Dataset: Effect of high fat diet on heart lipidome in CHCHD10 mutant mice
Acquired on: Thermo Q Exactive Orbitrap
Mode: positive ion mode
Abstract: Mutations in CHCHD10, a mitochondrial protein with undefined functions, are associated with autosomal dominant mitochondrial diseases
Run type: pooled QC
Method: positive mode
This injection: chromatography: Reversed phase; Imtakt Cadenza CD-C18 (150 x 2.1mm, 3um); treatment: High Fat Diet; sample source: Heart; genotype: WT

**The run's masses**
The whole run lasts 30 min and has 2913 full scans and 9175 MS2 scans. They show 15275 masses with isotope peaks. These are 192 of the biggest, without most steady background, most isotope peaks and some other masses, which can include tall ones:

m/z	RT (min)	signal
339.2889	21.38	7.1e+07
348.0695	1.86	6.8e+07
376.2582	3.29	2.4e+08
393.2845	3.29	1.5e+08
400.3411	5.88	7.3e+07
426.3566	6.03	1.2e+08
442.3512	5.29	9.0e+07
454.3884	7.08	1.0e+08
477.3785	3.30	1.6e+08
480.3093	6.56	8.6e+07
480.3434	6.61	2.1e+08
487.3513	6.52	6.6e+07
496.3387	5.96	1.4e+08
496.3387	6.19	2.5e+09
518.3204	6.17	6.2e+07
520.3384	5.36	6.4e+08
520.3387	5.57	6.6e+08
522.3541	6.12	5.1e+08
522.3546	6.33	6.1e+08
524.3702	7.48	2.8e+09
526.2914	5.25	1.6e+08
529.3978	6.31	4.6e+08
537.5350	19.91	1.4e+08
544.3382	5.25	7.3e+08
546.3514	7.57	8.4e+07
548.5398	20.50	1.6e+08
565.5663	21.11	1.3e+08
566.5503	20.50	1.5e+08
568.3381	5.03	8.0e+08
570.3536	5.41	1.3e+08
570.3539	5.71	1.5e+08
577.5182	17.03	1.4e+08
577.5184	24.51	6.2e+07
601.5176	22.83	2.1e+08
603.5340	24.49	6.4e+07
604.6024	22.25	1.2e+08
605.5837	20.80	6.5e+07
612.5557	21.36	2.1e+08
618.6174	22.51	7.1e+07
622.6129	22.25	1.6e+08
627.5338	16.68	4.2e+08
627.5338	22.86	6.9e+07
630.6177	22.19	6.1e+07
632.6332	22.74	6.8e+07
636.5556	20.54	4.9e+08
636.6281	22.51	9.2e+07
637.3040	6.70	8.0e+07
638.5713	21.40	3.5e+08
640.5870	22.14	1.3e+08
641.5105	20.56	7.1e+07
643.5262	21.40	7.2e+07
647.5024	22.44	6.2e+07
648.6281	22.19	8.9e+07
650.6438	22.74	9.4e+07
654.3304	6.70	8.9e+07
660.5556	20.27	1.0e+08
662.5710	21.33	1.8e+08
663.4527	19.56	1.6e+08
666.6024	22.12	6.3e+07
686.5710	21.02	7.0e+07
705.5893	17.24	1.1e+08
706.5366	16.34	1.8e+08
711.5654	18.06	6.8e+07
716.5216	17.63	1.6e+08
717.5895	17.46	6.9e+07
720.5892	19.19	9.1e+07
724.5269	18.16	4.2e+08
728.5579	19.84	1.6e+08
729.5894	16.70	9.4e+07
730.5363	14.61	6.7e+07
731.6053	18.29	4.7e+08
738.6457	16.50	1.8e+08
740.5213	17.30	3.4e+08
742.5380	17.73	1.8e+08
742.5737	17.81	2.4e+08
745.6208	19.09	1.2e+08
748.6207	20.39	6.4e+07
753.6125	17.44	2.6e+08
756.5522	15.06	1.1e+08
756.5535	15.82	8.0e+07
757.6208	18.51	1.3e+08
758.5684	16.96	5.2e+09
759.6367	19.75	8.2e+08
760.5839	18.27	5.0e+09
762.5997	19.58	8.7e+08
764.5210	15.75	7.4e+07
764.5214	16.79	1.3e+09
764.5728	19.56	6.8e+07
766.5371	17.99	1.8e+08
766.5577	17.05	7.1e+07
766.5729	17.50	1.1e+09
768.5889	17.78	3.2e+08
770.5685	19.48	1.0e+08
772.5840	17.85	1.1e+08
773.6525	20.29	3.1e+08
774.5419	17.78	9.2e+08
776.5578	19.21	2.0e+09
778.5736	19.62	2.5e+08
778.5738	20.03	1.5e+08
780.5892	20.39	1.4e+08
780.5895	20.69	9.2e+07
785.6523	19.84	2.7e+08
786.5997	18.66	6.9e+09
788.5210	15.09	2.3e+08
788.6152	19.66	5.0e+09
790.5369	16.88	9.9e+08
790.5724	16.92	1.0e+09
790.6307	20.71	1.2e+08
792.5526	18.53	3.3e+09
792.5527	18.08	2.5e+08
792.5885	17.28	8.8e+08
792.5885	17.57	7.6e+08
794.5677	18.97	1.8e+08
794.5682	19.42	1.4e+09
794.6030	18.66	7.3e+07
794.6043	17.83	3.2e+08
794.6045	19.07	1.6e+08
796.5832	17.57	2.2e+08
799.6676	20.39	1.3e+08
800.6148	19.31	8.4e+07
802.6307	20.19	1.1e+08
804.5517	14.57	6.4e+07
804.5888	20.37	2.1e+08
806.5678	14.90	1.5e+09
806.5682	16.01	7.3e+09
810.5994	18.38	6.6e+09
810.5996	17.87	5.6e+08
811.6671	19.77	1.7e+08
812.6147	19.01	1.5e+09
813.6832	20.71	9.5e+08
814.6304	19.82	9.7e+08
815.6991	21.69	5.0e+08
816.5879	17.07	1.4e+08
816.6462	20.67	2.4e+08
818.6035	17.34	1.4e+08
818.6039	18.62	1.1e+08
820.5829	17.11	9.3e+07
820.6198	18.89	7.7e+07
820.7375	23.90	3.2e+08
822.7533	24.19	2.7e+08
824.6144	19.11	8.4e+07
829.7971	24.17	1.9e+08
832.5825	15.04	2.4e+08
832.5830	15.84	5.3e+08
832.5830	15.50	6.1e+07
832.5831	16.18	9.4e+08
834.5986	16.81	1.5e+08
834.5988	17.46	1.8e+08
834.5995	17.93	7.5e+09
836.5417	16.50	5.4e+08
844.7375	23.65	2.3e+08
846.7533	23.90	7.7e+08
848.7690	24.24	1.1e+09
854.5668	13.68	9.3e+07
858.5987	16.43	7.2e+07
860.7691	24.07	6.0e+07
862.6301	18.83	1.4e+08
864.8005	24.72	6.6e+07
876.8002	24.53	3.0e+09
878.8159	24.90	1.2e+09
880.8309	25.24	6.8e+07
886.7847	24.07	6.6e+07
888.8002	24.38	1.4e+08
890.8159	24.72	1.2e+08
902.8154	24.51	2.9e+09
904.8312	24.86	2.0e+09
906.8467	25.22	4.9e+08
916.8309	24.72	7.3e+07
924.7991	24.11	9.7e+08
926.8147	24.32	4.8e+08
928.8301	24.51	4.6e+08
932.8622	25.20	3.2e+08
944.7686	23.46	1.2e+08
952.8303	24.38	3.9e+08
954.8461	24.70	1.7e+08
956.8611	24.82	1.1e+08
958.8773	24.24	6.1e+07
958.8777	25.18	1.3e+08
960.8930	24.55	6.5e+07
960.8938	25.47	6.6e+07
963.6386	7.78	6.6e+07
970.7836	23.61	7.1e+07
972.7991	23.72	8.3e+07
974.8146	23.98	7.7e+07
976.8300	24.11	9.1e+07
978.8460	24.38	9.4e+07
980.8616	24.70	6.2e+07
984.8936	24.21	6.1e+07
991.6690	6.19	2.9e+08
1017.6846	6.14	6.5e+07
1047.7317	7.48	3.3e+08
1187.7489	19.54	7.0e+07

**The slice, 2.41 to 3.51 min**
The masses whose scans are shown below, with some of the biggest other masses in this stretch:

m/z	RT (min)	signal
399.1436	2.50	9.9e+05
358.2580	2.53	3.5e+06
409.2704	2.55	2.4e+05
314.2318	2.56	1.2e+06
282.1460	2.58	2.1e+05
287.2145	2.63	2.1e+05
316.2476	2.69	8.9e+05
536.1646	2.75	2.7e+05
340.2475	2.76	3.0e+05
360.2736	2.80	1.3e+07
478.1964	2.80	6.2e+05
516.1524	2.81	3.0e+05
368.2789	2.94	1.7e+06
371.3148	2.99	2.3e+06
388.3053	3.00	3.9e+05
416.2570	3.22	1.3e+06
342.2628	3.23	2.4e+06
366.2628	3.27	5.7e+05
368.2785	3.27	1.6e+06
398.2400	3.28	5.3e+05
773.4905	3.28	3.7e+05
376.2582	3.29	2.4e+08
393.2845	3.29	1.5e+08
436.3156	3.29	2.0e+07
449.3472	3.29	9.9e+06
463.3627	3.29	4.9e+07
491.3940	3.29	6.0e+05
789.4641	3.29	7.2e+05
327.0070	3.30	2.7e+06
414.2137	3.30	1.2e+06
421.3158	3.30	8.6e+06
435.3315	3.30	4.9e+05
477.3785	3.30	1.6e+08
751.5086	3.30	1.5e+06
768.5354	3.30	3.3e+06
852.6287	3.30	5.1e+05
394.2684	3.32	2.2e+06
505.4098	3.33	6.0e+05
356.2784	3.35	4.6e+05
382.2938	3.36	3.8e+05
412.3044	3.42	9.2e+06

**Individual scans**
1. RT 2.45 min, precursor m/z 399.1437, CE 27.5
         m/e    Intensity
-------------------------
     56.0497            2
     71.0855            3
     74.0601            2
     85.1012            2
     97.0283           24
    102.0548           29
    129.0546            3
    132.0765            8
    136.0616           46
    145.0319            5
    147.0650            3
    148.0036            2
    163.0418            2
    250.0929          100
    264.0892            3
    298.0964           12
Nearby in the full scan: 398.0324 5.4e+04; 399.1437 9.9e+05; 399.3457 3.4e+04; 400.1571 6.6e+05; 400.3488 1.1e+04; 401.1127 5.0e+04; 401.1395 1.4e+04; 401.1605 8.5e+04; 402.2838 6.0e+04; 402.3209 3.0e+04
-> Putatively S-adenosyl-L-methionine (C15H23N6O5S, [M]+): C[S+](CCC(N)C(=O)O)CC1OC(n2cnc3c(N)ncnc32)C(O)C1O A positional isomer or stereoisomer could give the same spectrum.
Peak formulas, by exact mass:
298.0964 = C11H16N5O3S+
264.0892 = C10H18NO5S+
250.0929 = C10H12N5O3+ (*CC1OC(n2cnc3c(N)ncnc32)C(O)C1O)
163.0418 = C6H11O3S+
145.0319 = C6H9O2S+
136.0616 = C5H6N5+ protonated adenine
102.0548 = C4H8NO2+ (*CCC(N)C(=O)O)
97.0283 = C5H5O2+
56.0497 = C3H6N+

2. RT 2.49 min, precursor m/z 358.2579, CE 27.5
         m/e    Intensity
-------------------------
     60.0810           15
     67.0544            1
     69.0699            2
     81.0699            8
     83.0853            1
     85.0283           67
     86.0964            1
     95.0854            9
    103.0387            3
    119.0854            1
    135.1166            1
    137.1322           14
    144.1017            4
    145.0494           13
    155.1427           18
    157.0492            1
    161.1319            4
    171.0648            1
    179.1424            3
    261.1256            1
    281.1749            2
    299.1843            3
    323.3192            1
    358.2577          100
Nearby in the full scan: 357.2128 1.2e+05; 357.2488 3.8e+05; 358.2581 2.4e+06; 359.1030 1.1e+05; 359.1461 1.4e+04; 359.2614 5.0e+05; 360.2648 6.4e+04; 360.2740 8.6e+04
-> CAR 12:1;O, C19H35NO5, [M+H]+; acylcarnitine by its class-specific fragments. Only the carbons, unsaturation and extra oxygens of the chain are known.
Peak formulas, by exact mass:
358.2577 = precursor
299.1843 = C16H27O5+ loss of C3H9N
179.1424 = C12H19O+
161.1319 = C12H17+
155.1427 = C10H19O+
145.0494 = C6H9O4+
144.1017 = C7H14NO2+
137.1322 = C10H17+
95.0854 = C7H11+
85.0283 = C4H5O2+
81.0699 = C6H9+
60.0810 = C3H10N+

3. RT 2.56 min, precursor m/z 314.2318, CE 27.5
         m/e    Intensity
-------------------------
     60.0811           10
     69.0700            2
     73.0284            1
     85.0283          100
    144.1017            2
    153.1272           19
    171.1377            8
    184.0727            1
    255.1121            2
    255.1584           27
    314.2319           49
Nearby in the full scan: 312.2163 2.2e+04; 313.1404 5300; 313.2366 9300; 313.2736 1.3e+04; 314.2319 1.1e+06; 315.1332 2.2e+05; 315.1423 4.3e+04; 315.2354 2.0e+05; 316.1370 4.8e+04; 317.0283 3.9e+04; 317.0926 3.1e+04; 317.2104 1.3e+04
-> acylcarnitine; CAR 10:1; C17H31NO4; [M+H]+. The chain is known only by its carbons and double bonds.
Peak formulas, by exact mass:
314.2319 = precursor
255.1584 = C14H23O4+ loss of C3H9N
171.1377 = C10H19O2+
153.1272 = C10H17O+
85.0283 = C4H5O2+
60.0811 = C3H10N+

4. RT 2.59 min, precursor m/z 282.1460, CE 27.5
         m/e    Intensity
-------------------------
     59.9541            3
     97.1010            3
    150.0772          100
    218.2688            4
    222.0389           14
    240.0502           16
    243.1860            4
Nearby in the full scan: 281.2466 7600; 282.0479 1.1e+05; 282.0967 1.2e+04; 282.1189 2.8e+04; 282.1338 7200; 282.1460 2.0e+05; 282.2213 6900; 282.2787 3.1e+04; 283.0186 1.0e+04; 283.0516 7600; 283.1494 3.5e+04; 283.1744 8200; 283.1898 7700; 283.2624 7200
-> By mass alone: 150.0772 C6H8N5+. Ranked ion formulas (unconfirmed): C14H16N7+, score 0.42. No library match.

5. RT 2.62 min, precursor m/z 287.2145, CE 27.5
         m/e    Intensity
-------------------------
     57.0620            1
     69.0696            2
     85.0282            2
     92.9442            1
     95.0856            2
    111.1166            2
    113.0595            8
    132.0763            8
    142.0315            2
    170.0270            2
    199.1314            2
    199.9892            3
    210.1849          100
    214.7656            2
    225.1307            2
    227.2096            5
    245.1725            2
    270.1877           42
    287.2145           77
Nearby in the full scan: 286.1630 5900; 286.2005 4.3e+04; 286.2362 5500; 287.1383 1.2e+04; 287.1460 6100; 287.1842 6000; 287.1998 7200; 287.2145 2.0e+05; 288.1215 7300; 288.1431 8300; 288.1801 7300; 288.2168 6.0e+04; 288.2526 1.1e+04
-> Ion formula probably C15H31N2OS+.
Peak formulas, by exact mass:
287.2145 = precursor
270.1877 = C15H28NOS+ loss of NH3
210.1849 = C13H24NO+ loss of C2H7NS

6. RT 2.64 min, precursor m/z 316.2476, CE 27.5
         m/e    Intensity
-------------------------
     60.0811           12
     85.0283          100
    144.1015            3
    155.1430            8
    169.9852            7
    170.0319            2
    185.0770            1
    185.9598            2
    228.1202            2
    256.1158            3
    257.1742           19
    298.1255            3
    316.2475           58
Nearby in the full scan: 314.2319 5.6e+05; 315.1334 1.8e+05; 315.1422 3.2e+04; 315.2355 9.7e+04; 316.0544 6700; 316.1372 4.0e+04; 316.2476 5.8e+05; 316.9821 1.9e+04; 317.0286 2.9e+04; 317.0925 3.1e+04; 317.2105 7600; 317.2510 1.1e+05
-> [M+H]+ of CAR 10:0, C17H33NO4; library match, given at the level the spectrum supports.
Peak formulas, by exact mass:
316.2475 = precursor
257.1742 = C14H25O4+ loss of C3H9N
155.1430 = C10H19O+
144.1015 = C7H14NO2+
85.0283 = C4H5O2+
60.0811 = C3H10N+

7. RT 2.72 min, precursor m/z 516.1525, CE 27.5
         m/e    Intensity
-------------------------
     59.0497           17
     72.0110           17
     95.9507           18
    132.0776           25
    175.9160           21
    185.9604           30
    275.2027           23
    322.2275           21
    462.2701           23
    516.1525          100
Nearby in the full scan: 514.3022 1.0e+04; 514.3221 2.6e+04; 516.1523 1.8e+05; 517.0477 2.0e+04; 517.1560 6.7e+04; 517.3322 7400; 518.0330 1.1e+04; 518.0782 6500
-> Composition C26H27KN3O6+; not identified further. This ion alone may not settle the call.

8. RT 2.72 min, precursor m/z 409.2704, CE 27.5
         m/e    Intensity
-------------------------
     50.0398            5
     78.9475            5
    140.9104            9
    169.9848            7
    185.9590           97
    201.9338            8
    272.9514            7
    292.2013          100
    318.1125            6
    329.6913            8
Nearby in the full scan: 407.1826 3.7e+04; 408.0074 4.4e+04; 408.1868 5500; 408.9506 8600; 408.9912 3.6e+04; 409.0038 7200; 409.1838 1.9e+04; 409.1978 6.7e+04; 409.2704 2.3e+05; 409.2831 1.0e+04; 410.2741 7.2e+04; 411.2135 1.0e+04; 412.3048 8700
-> Composition C22H42KO4+; not identified further. This ion alone may not settle the call.

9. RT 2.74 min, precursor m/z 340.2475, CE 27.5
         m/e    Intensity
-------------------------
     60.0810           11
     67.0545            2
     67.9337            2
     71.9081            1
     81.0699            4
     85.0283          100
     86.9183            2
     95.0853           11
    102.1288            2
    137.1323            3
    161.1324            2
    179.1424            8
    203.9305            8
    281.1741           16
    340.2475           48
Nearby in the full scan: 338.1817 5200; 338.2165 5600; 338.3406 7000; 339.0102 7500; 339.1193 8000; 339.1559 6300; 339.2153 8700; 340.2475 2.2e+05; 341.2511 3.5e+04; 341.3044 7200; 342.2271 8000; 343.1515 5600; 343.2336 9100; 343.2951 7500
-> Level 3: CAR 12:2 | C19H33NO4 | [M+H]+. Double-bond position and branching are not determined.
Peak formulas, by exact mass:
340.2475 = precursor
281.1741 = C16H25O4+ loss of C3H9N
179.1424 = C12H19O+
95.0853 = C7H11+
85.0283 = C4H5O2+
60.0810 = C3H10N+

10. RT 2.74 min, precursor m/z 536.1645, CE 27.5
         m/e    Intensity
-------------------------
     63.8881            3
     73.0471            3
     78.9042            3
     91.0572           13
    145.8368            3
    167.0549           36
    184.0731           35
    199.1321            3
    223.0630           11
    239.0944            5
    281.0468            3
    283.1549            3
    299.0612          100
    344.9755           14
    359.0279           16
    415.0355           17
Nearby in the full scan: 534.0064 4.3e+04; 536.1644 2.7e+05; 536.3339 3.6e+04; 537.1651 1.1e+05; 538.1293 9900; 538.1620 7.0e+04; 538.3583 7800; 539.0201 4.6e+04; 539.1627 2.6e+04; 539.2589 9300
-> Likely siloxane background ion.

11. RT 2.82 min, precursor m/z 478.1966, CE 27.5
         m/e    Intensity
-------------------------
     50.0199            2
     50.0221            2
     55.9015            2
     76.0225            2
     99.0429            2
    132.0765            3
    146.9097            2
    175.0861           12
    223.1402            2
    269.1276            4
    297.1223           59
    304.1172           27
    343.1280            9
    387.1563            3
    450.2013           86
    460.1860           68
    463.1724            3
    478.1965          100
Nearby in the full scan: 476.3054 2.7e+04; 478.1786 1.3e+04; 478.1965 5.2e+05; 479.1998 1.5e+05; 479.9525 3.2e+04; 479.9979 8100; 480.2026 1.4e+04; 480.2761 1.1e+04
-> Composition C26H28N3O6+; not identified further.
Peak formulas, by exact mass:
478.1965 = precursor
460.1860 = C26H26N3O5+ loss of H2O
450.2013 = C25H28N3O5+ loss of CO
343.1280 = C18H19N2O5+
304.1172 = C16H18NO5+
297.1223 = C17H17N2O3+
269.1276 = C16H17N2O2+
175.0861 = C10H11N2O+

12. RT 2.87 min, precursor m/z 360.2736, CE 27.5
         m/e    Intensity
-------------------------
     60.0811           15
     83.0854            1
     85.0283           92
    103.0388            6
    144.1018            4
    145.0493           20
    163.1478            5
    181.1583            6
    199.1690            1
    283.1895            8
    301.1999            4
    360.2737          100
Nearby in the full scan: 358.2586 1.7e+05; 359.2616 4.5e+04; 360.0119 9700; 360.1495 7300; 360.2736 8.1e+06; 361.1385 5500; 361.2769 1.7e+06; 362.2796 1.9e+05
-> Level 3: CAR 12:0;O | C19H37NO5 | [M+H]+. The places of the oxygens and of any double bond are not determined.
Peak formulas, by exact mass:
360.2737 = precursor
301.1999 = C16H29O5+ loss of C3H9N
283.1895 = C16H27O4+
181.1583 = C12H21O+
163.1478 = C12H19+
145.0493 = C6H9O4+
103.0388 = C4H7O3+
85.0283 = C4H5O2+
60.0811 = C3H10N+

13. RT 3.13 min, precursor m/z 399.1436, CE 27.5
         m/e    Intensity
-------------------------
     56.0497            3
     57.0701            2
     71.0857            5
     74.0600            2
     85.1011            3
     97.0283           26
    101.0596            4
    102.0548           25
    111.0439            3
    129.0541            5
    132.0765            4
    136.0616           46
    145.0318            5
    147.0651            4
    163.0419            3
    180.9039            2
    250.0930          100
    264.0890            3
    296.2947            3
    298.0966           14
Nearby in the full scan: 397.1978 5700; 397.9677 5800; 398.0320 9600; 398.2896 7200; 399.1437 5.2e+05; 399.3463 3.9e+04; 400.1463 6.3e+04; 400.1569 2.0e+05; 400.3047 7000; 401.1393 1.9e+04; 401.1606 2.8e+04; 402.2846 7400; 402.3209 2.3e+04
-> [M]+ of S-adenosyl-L-methionine (C15H23N6O5S); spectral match. C[S+](CCC(N)C(=O)O)CC1OC(n2cnc3c(N)ncnc32)C(O)C1O.
Peak formulas, by exact mass:
298.0966 = C11H16N5O3S+
264.0890 = C10H18NO5S+
250.0930 = C10H12N5O3+ (*CC1OC(n2cnc3c(N)ncnc32)C(O)C1O)
163.0419 = C6H11O3S+
145.0318 = C6H9O2S+
136.0616 = C5H6N5+ protonated adenine
102.0548 = C4H8NO2+ (*CCC(N)C(=O)O)
97.0283 = C5H5O2+
56.0497 = C3H6N+

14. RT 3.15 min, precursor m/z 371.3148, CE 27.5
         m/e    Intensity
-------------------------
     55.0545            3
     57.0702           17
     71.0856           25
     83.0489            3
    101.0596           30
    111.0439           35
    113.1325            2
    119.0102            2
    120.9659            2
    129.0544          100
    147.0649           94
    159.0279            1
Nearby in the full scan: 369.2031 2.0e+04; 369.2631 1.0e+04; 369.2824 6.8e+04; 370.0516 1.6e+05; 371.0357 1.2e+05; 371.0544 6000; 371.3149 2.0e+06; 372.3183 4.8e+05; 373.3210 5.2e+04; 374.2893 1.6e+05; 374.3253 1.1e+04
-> Neutral formula C22H42O4 ([M+H]+); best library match Di(2-ethylhexyl) adipate, SMILES CCCCC(CC)COC(=O)CCCCC(=O)OCC(CC)CCCC.
Peak formulas, by exact mass:
147.0649 = C6H11O4+
129.0544 = C6H9O3+
111.0439 = C6H7O2+
101.0596 = C5H9O2+
71.0856 = C5H11+
57.0702 = C4H9+ (*CCCC)
55.0545 = C4H7+

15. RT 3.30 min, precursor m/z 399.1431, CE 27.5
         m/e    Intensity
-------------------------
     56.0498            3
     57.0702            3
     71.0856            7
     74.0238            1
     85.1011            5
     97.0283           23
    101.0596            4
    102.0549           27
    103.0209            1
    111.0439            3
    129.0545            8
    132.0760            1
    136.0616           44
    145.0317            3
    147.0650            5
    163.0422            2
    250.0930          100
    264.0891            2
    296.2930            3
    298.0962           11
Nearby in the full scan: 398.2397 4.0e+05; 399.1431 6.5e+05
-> C15H23N6O5S, seen as [M]+. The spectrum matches S-adenosyl-L-methionine, C[S+](CCC(N)C(=O)O)CC1OC(n2cnc3c(N)ncnc32)C(O)C1O (MSI level 2).
Peak formulas, by exact mass:
298.0962 = C11H16N5O3S+
264.0891 = C10H18NO5S+
250.0930 = C10H12N5O3+ (*CC1OC(n2cnc3c(N)ncnc32)C(O)C1O)
163.0422 = C6H11O3S+
145.0317 = C6H9O2S+
136.0616 = C5H6N5+ protonated adenine
102.0549 = C4H8NO2+ (*CCC(N)C(=O)O)
97.0283 = C5H5O2+
56.0498 = C3H6N+

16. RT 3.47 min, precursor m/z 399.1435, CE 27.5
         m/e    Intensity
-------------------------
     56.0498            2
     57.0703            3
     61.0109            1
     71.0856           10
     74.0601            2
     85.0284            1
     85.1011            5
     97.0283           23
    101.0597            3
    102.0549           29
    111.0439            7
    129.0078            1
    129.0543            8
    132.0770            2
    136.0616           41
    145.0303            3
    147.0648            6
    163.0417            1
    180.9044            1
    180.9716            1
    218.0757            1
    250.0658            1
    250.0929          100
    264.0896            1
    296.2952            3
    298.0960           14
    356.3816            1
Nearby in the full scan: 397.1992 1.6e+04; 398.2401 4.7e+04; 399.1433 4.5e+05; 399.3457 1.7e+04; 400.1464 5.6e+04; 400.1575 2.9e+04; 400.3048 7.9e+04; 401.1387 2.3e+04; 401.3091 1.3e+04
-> C15H22N6O5S, seen as [M+H]+. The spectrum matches S-adenosyl-L-methionine, C[S+](CCC(N)C(=O)[O-])CC1OC(n2cnc3c(N)ncnc32)C(O)C1O (MSI level 2). Isomers are not excluded.
Peak formulas, by exact mass:
298.0960 = C11H16N5O3S+
264.0896 = C10H18NO5S+ (*C1OC(C[S+](C)CCC(N)C(=O)[O-])C(O)C1O)
250.0929 = C10H12N5O3+ (*CC1OC(n2cnc3c(N)ncnc32)C(O)C1O)
163.0417 = C6H11O3S+
136.0616 = C5H6N5+ protonated adenine
111.0439 = C6H7O2+
102.0549 = C4H8NO2+
97.0283 = C5H5O2+
74.0601 = C3H8NO+
71.0856 = C5H11+
61.0109 = C2H5S+
57.0703 = C4H9+
56.0498 = C3H6N+

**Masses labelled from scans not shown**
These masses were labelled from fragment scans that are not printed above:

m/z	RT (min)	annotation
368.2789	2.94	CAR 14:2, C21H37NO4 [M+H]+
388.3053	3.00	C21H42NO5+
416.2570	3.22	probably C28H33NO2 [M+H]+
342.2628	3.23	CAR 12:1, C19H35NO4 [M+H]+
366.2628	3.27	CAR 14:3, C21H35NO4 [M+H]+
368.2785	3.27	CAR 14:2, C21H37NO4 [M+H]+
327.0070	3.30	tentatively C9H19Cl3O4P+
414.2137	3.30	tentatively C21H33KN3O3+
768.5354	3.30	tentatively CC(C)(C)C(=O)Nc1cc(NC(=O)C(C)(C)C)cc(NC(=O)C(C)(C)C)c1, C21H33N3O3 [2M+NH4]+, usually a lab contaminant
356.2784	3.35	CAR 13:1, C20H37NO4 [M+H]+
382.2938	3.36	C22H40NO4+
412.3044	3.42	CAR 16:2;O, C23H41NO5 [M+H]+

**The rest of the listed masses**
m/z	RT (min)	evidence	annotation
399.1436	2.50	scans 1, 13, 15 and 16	putatively S-adenosyl-L-methionine, C15H23N6O5S [M]+
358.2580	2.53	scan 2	CAR 12:1;O, C19H35NO5 [M+H]+
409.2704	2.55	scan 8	probably C22H42KO4+
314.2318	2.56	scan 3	CAR 10:1, C17H31NO4 [M+H]+
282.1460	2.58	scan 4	unassigned
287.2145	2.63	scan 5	tentatively C15H31N2OS+
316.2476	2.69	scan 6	putatively CAR 10:0, C17H33NO4 [M+H]+
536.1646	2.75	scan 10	probably a siloxane background ion
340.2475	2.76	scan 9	CAR 12:2, C19H33NO4 [M+H]+
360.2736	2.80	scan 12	CAR 12:0;O, C19H37NO5 [M+H]+
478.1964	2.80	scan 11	C26H28N3O6+
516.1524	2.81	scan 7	probably C26H27KN3O6+
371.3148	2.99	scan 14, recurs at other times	putatively Di(2-ethylhexyl) adipate, C22H42O4 [M+H]+, usually a lab contaminant (perhaps background, or a peak's tail)
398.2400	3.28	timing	probably [M+Na]+ of the molecule that gives 414.2137 (tentatively C21H33N3O3)
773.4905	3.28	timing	probably [2M+Na]+ of the molecule that gives 768.5354 (C21H33N3O3), usually a lab contaminant
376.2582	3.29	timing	probably [M+H]+ of the molecule that gives 768.5354 (C21H33N3O3), usually a lab contaminant
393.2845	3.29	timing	probably [M+NH4]+ of the molecule that gives 768.5354 (C21H33N3O3), usually a lab contaminant
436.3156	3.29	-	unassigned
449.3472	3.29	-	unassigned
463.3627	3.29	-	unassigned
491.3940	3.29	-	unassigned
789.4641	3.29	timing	probably [2M+K]+ of the molecule that gives 768.5354 (C21H33N3O3), usually a lab contaminant
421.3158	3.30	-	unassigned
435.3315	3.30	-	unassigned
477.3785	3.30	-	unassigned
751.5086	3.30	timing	probably [2M+H]+ of the molecule that gives 768.5354 (C21H33N3O3), usually a lab contaminant
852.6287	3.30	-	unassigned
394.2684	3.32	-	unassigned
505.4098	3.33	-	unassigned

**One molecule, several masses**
- At 3.30 min, 6 masses probably come from one molecule, tentatively CC(C)(C)C(=O)Nc1cc(NC(=O)C(C)(C)C)cc(NC(=O)C(C)(C)C)c1 (C21H33N3O3), usually a lab contaminant: 768.5354 [2M+NH4]+, 376.2582 [M+H]+, 393.2845 [M+NH4]+, 751.5086 [2M+H]+, 773.4905 [2M+Na]+ and 789.4641 [2M+K]+.
- At 3.30 min, 2 masses probably come from one molecule, C21H33N3O3: 414.2137 [M+K]+ and 398.2400 [M+Na]+.